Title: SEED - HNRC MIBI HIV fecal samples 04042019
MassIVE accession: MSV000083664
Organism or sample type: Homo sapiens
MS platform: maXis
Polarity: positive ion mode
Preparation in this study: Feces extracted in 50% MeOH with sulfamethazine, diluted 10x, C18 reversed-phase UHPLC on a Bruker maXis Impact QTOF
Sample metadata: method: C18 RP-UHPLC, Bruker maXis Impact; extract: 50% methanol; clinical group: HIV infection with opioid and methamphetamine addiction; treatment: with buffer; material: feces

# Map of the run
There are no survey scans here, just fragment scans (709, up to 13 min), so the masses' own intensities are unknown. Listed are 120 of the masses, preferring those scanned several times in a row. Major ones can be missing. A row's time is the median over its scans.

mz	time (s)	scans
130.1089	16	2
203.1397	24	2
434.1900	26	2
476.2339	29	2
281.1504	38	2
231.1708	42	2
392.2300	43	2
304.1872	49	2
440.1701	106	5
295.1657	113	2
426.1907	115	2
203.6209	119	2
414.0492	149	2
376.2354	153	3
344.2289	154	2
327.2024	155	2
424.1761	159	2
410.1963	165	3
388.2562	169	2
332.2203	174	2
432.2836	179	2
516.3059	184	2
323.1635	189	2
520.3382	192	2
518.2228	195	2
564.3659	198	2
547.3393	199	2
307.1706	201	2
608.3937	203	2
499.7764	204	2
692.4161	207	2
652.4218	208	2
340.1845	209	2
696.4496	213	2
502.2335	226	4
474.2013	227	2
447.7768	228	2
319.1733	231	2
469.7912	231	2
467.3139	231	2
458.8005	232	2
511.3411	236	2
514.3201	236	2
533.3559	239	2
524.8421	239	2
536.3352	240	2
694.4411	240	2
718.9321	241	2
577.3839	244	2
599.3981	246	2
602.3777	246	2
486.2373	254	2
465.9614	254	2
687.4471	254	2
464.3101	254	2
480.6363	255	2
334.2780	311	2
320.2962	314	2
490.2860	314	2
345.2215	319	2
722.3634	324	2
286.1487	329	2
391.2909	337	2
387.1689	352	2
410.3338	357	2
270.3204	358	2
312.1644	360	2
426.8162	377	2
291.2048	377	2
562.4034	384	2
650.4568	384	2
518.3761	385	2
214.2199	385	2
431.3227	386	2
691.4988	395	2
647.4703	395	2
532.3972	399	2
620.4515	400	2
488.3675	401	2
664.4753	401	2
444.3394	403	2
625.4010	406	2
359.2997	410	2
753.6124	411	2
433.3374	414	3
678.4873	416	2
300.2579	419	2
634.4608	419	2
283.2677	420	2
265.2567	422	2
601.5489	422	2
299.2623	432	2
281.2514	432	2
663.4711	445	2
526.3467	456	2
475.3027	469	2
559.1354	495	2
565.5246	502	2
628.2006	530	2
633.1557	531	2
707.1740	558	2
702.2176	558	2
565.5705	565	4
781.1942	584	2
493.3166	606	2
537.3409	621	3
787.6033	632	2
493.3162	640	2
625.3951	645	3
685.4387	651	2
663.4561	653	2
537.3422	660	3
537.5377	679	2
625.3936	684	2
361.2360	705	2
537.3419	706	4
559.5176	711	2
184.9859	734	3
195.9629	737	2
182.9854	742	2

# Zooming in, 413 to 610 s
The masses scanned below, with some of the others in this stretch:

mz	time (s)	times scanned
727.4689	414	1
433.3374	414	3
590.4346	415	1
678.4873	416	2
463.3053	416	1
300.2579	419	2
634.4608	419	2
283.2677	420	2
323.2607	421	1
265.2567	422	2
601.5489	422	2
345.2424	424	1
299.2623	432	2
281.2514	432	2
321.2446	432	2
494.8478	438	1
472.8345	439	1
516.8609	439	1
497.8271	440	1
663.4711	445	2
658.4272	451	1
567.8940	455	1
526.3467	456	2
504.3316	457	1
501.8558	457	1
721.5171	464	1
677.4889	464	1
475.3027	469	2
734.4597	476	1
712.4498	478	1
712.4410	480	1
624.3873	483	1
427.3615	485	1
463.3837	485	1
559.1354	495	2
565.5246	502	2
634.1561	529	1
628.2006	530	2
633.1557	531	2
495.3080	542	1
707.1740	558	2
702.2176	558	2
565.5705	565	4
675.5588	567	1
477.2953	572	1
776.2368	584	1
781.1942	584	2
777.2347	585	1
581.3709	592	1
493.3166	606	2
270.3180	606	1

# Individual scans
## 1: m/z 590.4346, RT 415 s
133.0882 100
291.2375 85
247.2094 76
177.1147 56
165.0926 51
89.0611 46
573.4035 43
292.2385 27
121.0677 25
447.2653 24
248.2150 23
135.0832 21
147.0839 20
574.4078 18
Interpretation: Losses from the precursor: NH3 to 573.4035.

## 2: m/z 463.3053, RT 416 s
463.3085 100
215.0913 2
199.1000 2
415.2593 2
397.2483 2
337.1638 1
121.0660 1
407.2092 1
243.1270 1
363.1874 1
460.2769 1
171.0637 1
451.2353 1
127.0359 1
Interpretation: Tentative composition C27H43O6+. This scan alone may not settle the call.

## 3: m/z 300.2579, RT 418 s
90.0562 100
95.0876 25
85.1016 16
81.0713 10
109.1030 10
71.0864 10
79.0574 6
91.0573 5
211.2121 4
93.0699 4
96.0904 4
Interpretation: Low-mass fragments fit 90.0562 C3H8NO2+, 85.1016 C6H13+, 71.0864 C5H11+.

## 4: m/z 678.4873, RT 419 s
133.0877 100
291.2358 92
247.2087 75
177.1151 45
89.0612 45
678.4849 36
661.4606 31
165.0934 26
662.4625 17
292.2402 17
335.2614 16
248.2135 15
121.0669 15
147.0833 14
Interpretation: Losses from the precursor: NH3 to 661.4606.

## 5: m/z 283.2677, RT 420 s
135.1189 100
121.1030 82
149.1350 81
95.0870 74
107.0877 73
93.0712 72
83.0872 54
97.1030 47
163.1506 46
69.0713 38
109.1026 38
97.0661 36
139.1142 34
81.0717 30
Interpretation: No confident match or formula.

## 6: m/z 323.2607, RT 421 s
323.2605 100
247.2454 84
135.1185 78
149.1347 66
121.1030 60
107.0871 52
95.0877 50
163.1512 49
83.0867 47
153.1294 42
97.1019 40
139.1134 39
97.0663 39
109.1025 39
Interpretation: Low-mass fragments fit 97.1019 C7H13+, 83.0867 C6H11+.

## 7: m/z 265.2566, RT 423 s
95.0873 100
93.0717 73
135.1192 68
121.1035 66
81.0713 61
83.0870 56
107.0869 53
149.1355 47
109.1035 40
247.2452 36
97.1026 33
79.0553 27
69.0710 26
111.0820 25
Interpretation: Losses from the precursor: H2O to 247.2452.

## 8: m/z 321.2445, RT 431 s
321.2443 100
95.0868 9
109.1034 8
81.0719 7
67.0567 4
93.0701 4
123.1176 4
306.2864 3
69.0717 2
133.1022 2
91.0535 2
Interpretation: Composition C20H33O3+; not identified further.

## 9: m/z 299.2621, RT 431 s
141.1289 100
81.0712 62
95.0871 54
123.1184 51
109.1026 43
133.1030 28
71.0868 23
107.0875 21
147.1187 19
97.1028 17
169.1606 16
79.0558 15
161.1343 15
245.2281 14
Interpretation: Low-mass fragments fit 81.0712 C6H9+, 71.0868 C5H11+.

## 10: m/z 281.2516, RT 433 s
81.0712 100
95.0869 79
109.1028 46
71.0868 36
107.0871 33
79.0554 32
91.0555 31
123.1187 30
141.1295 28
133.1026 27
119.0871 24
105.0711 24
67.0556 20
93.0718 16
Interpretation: Low-mass fragments fit 79.0554 C6H7+, 71.0868 C5H11+.

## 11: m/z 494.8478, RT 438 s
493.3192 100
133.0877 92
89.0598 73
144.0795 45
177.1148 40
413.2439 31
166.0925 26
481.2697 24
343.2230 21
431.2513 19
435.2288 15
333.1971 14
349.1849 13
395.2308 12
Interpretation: Low-mass fragments fit 89.0598 C4H9O2+.

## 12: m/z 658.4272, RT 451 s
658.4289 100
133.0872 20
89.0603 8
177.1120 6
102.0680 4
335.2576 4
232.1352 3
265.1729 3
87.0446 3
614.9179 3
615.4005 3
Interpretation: Low-mass fragments fit 89.0603 C4H9O2+, 87.0446 C4H7O2+.

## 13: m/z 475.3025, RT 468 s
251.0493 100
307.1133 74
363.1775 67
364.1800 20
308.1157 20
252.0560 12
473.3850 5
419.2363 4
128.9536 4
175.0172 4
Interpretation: C28H44O4P+; most likely C28H43O4P as [M+H]+. No structure assigned.

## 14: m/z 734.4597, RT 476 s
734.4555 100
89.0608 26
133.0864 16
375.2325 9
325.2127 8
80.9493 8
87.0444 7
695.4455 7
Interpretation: Low-mass fragments fit 89.0608 C4H9O2+, 87.0444 C4H7O2+. Tentative formulas, best first: C37H69NO11P+ 0.11.

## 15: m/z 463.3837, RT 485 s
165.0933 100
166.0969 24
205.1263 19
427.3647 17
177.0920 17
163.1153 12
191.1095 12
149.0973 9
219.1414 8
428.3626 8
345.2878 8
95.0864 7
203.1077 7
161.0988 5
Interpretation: Losses from the precursor: 2 H2O to 427.3647. Low-mass fragments fit 95.0864 C7H11+.

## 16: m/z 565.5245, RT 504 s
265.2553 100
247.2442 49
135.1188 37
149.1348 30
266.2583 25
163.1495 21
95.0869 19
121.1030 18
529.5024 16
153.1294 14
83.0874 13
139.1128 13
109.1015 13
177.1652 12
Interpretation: Composition C36H69O4+; not identified further. This scan alone may not settle the call. Some main peaks are unassigned, so the spectrum may be mixed.

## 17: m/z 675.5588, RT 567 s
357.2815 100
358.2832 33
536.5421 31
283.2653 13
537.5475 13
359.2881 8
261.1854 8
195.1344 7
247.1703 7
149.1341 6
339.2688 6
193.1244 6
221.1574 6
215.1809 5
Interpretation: C42H75O6+; most likely C42H74O6 as [M+H]+. No structure assigned. Estimated probability 0.85.
Possible structures for C42H74O6 [M+H]+ (probability): CCCCCCC(O)CCCCCCCCCCC(=O)OC1CCC2(C)C(CCC3C2CC(O)C2(C)C(C(C)CCC(=O)O)CCC32)C1 (in silico): 0.08 | CCCCCCC(O)CCCCCCCCCCC(=O)OC1CCC2(C)C(C1)CC(O)C1C2CCC2(C)C(C(C)CCC(=O)O)CCC12 (in silico): 0.06 | other: 0.86
Peak formulas, by exact mass: 215.1809 C16H23+ | 247.1703 C16H23O2+ | 261.1854 C17H25O2+ | 283.2653 C18H35O2+ | 339.2688 C24H35O+ | 357.2815 C24H37O2+

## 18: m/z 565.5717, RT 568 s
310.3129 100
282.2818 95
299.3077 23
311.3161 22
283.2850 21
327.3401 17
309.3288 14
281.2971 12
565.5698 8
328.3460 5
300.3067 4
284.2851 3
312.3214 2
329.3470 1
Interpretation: Tentative composition C36H73N2O2+. This spectrum alone may not be enough to confirm it.

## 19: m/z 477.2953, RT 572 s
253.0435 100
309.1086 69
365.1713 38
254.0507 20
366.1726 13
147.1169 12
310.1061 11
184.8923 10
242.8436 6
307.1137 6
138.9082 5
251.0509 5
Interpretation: Low-mass fragments fit 147.1169 C11H15+. Tentative formulas, best first: C26H41N2O6+ 0.14.

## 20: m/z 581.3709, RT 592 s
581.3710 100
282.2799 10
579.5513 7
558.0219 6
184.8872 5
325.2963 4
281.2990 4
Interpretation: Tentative composition C30H54NaO9+. This ion alone may not settle the call.

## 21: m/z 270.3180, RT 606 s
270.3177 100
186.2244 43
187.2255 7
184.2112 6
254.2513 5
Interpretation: Composition C18H40N+; not identified further. This scan alone may not settle the call.

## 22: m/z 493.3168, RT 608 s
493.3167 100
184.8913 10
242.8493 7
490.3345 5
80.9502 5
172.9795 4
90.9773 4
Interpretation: Tentative composition C26H46NaO7+. This ion alone may not settle the call.

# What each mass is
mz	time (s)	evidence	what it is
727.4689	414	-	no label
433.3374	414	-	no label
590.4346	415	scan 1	no label
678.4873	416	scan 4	no label
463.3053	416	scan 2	tentatively C27H43O6+
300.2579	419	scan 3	no label
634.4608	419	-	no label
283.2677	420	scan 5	no label
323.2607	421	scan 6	no label
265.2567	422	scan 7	no label
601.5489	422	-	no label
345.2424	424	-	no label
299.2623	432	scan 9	no label
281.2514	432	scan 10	no label
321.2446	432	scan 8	probably C20H33O3+
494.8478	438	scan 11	no label
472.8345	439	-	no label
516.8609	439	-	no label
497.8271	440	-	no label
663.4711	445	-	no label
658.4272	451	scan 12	no label
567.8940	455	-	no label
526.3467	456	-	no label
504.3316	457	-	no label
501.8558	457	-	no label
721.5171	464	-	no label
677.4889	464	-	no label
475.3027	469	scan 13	probably C28H43O4P [M+H]+
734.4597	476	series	probably an ethoxylated polymer, one of a series with steps of C2H4O
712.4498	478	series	probably an ethoxylated polymer, one of a series with steps of C2H4O
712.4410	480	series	probably an ethoxylated polymer, one of a series with steps of C2H4O
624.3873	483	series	probably an ethoxylated polymer, one of a series with steps of C2H4O
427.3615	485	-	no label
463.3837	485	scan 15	no label
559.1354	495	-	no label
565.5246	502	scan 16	probably C36H69O4+ (the spectrum may be mixed)
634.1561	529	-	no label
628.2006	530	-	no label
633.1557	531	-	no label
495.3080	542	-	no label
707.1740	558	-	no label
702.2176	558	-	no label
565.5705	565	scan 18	tentatively C36H73N2O2+
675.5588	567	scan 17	probably C42H74O6 [M+H]+
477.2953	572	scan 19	no label
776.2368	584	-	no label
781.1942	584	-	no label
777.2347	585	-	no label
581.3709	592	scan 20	tentatively C30H54NaO9+
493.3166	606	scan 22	tentatively C26H46NaO7+, in a PEG-type series, so probably a contaminant
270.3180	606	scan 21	probably C18H40N+